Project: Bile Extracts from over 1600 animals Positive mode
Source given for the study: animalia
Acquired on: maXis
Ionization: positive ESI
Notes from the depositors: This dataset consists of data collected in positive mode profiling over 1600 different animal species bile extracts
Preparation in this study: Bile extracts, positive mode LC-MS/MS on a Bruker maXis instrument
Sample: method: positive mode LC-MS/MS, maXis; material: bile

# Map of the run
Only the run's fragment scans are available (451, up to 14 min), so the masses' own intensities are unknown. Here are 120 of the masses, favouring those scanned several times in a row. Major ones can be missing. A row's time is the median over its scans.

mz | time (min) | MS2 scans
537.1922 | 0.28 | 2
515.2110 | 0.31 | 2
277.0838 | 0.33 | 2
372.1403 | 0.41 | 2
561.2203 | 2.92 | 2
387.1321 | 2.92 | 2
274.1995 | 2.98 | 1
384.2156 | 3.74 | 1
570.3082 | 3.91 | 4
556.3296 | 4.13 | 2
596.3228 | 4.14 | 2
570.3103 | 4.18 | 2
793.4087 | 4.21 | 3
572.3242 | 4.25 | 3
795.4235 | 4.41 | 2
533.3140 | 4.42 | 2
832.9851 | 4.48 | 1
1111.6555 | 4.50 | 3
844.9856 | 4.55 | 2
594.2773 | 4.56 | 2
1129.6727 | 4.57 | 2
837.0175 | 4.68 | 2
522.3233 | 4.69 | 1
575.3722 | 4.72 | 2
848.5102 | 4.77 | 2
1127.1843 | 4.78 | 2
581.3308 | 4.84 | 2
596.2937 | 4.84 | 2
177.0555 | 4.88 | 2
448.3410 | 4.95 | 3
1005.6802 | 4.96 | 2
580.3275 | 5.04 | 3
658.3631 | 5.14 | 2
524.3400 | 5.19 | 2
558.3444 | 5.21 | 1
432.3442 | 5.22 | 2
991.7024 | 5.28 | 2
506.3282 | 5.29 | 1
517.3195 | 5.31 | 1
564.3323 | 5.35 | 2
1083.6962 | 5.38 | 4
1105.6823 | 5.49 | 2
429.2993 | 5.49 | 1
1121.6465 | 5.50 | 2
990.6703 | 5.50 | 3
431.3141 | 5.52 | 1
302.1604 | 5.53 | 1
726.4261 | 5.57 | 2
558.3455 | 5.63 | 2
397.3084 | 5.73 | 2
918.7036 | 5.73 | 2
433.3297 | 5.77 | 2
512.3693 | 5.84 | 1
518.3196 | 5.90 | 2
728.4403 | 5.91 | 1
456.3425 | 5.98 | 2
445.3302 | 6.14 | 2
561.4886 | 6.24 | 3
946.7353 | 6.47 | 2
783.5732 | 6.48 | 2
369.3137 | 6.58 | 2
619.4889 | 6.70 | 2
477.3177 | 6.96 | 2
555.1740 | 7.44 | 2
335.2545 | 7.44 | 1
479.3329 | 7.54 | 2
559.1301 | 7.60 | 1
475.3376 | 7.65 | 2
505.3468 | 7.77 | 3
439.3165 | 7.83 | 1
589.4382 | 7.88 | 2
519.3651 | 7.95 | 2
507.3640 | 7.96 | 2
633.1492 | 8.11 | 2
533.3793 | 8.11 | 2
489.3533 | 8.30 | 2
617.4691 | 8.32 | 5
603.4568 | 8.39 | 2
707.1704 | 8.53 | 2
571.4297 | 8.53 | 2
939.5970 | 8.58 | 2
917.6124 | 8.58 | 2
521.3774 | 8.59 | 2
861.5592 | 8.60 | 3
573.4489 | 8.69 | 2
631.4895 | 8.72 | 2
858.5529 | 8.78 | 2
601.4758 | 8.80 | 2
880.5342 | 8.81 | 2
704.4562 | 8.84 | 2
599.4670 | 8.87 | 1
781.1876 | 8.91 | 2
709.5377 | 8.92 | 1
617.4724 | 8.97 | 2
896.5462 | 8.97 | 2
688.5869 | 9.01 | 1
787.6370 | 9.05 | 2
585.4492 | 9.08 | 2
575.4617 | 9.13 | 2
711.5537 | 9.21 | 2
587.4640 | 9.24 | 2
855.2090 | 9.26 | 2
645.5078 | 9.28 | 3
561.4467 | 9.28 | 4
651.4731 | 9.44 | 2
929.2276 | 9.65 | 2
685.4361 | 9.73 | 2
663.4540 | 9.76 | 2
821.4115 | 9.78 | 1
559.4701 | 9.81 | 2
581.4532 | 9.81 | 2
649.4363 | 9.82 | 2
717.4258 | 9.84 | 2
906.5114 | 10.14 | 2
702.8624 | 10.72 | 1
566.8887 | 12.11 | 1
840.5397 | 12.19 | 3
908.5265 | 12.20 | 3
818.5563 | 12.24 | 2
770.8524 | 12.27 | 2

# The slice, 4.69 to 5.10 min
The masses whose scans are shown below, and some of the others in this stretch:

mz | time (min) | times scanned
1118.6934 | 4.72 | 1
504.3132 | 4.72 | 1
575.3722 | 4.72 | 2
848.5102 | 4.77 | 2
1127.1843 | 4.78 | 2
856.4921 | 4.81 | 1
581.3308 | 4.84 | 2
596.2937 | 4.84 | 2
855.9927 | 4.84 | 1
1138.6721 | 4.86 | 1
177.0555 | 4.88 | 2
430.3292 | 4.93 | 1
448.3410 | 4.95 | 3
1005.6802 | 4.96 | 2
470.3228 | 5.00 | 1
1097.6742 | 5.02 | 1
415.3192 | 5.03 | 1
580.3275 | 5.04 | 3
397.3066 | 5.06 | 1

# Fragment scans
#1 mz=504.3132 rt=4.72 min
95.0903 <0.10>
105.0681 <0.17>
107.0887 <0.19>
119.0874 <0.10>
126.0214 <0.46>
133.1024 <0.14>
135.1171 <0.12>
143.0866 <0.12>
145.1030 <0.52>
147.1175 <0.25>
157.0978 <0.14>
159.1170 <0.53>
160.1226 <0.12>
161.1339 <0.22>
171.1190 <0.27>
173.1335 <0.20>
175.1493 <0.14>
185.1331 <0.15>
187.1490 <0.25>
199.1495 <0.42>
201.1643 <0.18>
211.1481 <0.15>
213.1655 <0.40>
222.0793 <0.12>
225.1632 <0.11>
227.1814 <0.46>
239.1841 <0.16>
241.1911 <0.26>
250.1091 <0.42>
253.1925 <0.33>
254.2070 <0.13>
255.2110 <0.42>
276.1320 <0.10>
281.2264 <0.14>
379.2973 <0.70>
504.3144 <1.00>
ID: By mass alone: 159.1170 C12H15+, 147.1175 C11H15+, 143.0866 C11H11+, 135.1171 C10H15+.

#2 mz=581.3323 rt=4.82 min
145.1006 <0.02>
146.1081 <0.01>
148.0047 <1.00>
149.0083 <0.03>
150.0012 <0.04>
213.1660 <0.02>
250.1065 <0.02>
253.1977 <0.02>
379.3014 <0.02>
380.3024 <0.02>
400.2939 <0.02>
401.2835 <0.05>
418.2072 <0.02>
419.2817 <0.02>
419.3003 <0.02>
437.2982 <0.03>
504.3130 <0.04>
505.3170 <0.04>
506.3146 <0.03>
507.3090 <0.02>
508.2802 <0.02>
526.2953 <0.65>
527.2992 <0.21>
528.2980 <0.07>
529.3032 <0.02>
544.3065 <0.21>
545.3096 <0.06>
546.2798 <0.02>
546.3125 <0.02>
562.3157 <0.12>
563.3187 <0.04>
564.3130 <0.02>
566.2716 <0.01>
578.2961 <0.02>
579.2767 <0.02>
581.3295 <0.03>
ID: C29H51NNaO7S+; most likely C29H51NO7S as [M+Na]+. No structure assigned. Confidence 0.89. Class: Steroids and steroid derivatives. The selected precursor is its M+1 isotope peak.

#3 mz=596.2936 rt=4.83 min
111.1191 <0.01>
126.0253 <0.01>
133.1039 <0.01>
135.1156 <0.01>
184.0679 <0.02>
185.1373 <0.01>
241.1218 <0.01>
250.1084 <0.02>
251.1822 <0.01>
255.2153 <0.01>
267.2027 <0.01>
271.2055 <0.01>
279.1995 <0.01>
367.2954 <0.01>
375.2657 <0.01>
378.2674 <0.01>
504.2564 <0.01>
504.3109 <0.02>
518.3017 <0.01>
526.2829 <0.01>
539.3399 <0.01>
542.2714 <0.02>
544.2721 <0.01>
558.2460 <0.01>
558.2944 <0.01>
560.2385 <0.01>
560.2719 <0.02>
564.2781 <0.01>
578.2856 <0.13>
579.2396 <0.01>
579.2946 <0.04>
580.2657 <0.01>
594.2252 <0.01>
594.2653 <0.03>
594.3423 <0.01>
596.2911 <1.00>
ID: Losses from the precursor: H2O to 578.2856, 2 H2O to 560.2719. Ranked ion formulas (unconfirmed): C32H42N3O8+, score 0.15; C30H43N3NaO8+, score 0.12.

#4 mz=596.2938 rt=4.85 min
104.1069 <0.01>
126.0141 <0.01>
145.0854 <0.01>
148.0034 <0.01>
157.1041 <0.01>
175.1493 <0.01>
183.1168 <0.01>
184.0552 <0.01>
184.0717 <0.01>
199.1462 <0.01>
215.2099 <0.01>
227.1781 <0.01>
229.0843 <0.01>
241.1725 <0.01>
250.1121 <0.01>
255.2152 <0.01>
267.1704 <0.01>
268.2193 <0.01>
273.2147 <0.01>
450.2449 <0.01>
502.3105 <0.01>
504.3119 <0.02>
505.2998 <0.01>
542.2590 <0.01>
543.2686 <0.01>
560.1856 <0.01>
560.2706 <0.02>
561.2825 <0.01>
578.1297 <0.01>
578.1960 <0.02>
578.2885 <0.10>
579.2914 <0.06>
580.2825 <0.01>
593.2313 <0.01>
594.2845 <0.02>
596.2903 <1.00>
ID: Losses from the precursor: H2O to 578.2885, 2 H2O to 560.2706. By mass alone: 104.1069 C5H14NO+.

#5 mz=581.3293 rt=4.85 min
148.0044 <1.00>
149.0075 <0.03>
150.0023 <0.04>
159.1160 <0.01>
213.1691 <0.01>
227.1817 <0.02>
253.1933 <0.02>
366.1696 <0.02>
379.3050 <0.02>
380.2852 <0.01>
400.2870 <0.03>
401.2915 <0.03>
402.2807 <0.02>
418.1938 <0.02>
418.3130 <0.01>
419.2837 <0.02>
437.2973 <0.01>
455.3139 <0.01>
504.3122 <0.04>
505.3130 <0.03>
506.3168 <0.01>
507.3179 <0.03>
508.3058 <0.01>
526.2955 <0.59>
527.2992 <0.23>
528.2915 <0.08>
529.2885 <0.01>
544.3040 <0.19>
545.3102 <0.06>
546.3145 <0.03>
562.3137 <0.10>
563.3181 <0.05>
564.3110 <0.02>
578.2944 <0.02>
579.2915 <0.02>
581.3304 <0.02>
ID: C29H51NNaO7S+; most likely C29H51NO7S as [M+Na]+. No structure assigned. The selected precursor is its M+1 isotope peak. Confidence 0.92.

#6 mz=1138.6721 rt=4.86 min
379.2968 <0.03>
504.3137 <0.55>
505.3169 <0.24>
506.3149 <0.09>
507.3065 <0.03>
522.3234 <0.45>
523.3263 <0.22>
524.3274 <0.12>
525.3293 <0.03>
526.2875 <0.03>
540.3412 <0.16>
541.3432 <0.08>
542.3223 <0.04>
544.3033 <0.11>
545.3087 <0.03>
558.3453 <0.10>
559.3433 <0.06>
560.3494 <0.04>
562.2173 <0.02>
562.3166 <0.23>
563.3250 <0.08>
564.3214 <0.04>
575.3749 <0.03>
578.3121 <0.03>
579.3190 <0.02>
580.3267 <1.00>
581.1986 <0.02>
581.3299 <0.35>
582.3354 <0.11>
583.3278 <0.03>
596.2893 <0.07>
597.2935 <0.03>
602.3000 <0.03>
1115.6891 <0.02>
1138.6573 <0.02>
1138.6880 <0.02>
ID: Best ion formula, uncertain: C58H102N2NaO14S2+. The selected precursor is its M+1 isotope peak.

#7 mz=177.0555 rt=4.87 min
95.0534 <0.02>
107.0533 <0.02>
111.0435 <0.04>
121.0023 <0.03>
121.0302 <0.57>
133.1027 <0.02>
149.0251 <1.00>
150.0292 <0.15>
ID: Best ion formula, uncertain: C10H9O3+. A better scan would help confirm this. Much of the strong signal is not assigned to this ion.

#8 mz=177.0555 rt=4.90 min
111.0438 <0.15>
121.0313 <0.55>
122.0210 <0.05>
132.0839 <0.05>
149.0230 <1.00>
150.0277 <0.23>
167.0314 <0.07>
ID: Tentatively Monoethyl phthalate, CCOC(=O)c1ccccc1C(=O)O (C10H10O4, [M+H-H2O]+). A better scan would help confirm this. Confidence 0.55.
Candidates for C10H10O4 [M+H-H2O]+, with the chance of each: Monoethyl phthalate, CCOC(=O)c1ccccc1C(=O)O, p=0.55; none of these, p=0.45
Fragment ions: 111.0438 C6H7O2+ loss of C4H2O; 149.0230 C8H5O3+ loss of C2H4

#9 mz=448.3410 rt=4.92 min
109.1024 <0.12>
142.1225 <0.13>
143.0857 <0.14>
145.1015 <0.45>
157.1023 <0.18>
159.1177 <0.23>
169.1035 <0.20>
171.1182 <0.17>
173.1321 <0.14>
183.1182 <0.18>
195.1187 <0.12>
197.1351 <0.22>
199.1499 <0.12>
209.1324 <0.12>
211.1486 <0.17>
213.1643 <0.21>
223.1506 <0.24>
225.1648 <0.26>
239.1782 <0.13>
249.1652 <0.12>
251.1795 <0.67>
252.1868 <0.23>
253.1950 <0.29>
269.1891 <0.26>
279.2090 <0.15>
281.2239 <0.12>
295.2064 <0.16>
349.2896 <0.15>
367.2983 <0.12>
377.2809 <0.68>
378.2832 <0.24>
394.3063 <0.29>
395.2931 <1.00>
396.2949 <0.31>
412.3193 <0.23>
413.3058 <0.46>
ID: Best ion formula, uncertain: C27H46NO4+. Confidence 0.86.
Fragment ions: 109.1024 C8H13+; 142.1225 C8H16NO+; 143.0857 C11H11+; 145.1015 C11H13+; 157.1023 C12H13+; 159.1177 C12H15+; 171.1182 C13H15+; 173.1321 C13H17+; 183.1182 C14H15+; 195.1187 C15H15+; 199.1499 C15H19+; 209.1324 C16H17+; 211.1486 C16H19+; 213.1643 C16H21+; 225.1648 C17H21+; 239.1782 C18H23+; 349.2896 C26H37+; 367.2983 C26H39O+; 377.2809 C27H37O+; 395.2931 C27H39O2+ loss of 2 H2O + NH3; 412.3193 C27H42NO2+ loss of 2 H2O; 413.3058 C27H41O3+ loss of H2O + NH3

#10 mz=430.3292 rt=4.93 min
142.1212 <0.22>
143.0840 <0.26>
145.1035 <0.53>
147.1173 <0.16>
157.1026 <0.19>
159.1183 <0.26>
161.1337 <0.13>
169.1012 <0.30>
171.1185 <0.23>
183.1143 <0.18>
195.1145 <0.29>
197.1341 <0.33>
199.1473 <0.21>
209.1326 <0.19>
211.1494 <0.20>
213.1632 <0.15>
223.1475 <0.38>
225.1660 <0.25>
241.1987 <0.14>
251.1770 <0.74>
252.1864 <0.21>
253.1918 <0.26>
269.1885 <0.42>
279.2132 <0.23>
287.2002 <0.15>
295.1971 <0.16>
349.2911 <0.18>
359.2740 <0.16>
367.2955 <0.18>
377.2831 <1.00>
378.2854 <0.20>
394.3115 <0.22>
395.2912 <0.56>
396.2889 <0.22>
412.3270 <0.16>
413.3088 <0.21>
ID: Best ion formula, uncertain: C27H44NO3+. A better scan would help confirm this. Confidence 0.87.
Fragment ions: 142.1212 C8H16NO+; 147.1173 C11H15+; 157.1026 C12H13+; 159.1183 C12H15+; 161.1337 C12H17+; 169.1012 C13H13+; 171.1185 C13H15+; 197.1341 C15H17+; 199.1473 C15H19+; 209.1326 C16H17+; 211.1494 C16H19+; 213.1632 C16H21+; 223.1475 C17H19+; 225.1660 C17H21+; 269.1885 C19H25O+; 287.2002 C19H27O2+; 349.2911 C26H37+; 359.2740 C27H35+; 377.2831 C27H37O+ loss of 2 H2O + NH3; 394.3115 C27H40NO+ loss of 2 H2O; 395.2912 C27H39O2+ loss of H2O + NH3; 396.2889 C26H38NO2+; 413.3088 C27H41O3+ loss of NH3

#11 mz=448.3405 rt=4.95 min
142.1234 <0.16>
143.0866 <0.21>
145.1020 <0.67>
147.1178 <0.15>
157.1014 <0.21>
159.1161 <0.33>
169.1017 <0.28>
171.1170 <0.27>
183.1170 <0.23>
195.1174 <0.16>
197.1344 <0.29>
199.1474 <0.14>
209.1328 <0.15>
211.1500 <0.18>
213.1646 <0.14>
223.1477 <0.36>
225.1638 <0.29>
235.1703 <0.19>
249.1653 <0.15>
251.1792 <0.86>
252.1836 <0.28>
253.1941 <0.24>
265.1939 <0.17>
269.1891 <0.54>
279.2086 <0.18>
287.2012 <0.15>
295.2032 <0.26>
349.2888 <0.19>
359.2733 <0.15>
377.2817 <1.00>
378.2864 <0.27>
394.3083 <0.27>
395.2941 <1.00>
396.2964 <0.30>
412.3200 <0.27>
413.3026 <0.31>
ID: Best ion formula, uncertain: C27H46NO4+. Confidence 0.86.
Fragment ions: 142.1234 C8H16NO+; 143.0866 C11H11+; 145.1020 C11H13+; 147.1178 C11H15+; 157.1014 C12H13+; 159.1161 C12H15+; 169.1017 C13H13+; 171.1170 C13H15+; 183.1170 C14H15+; 195.1174 C15H15+; 197.1344 C15H17+; 199.1474 C15H19+; 209.1328 C16H17+; 211.1500 C16H19+; 213.1646 C16H21+; 223.1477 C17H19+; 225.1638 C17H21+; 235.1703 C15H23O2+; 287.2012 C19H27O2+; 349.2888 C26H37+; 359.2733 C27H35+; 377.2817 C27H37O+; 395.2941 C27H39O2+ loss of 2 H2O + NH3; 412.3200 C27H42NO2+ loss of 2 H2O; 413.3026 C27H41O3+ loss of H2O + NH3

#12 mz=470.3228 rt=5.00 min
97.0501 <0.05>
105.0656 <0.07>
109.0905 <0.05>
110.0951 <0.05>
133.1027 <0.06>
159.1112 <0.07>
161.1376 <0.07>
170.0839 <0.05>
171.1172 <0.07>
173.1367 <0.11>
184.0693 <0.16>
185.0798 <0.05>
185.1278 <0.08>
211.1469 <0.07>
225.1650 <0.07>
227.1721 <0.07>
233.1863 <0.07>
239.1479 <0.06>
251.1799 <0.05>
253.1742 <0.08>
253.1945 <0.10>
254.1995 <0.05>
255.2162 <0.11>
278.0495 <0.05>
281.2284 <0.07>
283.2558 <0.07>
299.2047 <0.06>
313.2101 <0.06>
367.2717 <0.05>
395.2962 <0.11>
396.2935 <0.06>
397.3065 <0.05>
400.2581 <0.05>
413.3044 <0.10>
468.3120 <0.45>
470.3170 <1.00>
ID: By mass alone: 171.1172 C13H15+.

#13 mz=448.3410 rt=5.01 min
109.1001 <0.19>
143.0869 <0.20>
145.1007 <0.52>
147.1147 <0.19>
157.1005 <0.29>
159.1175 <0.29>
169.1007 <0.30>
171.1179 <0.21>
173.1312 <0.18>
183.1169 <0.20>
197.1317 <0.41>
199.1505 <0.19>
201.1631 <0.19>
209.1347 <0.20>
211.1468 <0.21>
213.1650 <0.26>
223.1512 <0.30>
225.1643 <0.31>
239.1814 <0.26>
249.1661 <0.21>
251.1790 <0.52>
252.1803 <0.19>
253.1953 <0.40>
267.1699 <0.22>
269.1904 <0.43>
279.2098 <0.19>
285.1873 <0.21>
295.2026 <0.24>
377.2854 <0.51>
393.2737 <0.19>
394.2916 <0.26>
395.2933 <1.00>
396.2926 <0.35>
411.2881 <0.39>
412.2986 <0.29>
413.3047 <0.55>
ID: Best ion formula, uncertain: C27H46NO4+. Confidence 0.86. Class: Steroids and steroid derivatives.
Fragment ions: 109.1001 C8H13+; 143.0869 C11H11+; 145.1007 C11H13+; 157.1005 C12H13+; 159.1175 C12H15+; 169.1007 C13H13+; 171.1179 C13H15+; 173.1312 C13H17+; 183.1169 C14H15+; 197.1317 C15H17+; 201.1631 C15H21+; 211.1468 C16H19+; 213.1650 C16H21+; 225.1643 C17H21+; 239.1814 C18H23+; 377.2854 C27H37O+; 394.2916 C23H40NO4+ loss of C4H6; 395.2933 C27H39O2+ loss of 2 H2O + NH3; 396.2926 C26H38NO2+; 413.3047 C27H41O3+ loss of H2O + NH3

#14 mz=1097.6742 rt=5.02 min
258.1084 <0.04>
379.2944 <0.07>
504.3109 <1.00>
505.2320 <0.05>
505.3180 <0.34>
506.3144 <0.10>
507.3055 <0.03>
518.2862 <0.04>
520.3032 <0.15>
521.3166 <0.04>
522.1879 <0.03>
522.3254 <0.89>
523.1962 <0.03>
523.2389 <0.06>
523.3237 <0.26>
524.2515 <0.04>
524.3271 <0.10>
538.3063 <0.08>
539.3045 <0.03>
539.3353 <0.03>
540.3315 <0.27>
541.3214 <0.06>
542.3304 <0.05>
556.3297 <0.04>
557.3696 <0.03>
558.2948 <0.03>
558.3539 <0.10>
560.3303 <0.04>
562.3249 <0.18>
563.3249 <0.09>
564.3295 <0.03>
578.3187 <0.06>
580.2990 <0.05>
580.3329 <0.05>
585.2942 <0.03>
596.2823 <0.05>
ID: Composition C52H104N2NaO16P2+; not identified further. Another ion of the same compound would help confirm this. Much of the strong signal is not assigned to this ion.

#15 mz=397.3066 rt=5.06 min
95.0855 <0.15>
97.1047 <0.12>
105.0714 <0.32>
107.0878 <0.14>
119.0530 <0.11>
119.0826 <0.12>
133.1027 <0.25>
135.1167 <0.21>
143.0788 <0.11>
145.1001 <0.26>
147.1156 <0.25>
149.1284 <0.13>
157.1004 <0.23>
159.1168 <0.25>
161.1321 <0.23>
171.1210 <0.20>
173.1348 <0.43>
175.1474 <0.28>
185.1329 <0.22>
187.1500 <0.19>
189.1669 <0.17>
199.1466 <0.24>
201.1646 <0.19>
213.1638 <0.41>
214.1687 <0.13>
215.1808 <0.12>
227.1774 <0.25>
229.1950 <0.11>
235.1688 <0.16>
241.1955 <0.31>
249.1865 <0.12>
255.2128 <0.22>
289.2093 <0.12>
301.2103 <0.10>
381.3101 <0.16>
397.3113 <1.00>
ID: Best ion formula, uncertain: C27H41O2+. A better scan would help confirm this. Confidence 0.87.
Fragment ions: 95.0855 C7H11+; 105.0714 C8H9+; 133.1027 C10H13+; 135.1167 C10H15+; 145.1001 C11H13+; 147.1156 C11H15+; 157.1004 C12H13+; 159.1168 C12H15+; 161.1321 C12H17+; 175.1474 C13H19+; 185.1329 C14H17+; 187.1500 C14H19+; 199.1466 C15H19+; 201.1646 C15H21+; 213.1638 C16H21+; 215.1808 C16H23+; 227.1774 C17H23+; 229.1950 C17H25+; 235.1688 C15H23O2+; 241.1955 C18H25+; 249.1865 C16H25O2+; 255.2128 C19H27+; 397.3113 C27H41O2+ precursor

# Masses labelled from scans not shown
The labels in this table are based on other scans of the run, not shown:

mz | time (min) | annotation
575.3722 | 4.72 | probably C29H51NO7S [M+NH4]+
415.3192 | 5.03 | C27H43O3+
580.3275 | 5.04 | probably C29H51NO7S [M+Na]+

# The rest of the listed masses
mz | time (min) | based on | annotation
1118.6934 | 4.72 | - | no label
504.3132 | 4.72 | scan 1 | no label
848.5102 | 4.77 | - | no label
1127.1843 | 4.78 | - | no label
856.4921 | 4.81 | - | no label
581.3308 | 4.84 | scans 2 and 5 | perhaps an isotope peak of C29H51NNaO7S+
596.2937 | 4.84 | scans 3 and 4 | no label
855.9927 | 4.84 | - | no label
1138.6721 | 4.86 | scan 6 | perhaps an isotope peak of C58H102N2NaO14S2+
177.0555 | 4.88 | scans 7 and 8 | tentatively Monoethyl phthalate, C10H10O4 [M+H-H2O]+, usually a lab contaminant
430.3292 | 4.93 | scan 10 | tentatively C27H44NO3+
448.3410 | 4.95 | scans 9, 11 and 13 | tentatively C27H46NO4+
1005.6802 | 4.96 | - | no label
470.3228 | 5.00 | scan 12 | no label
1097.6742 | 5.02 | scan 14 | probably C52H104N2NaO16P2+ (the spectrum may be mixed)
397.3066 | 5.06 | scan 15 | tentatively C27H41O2+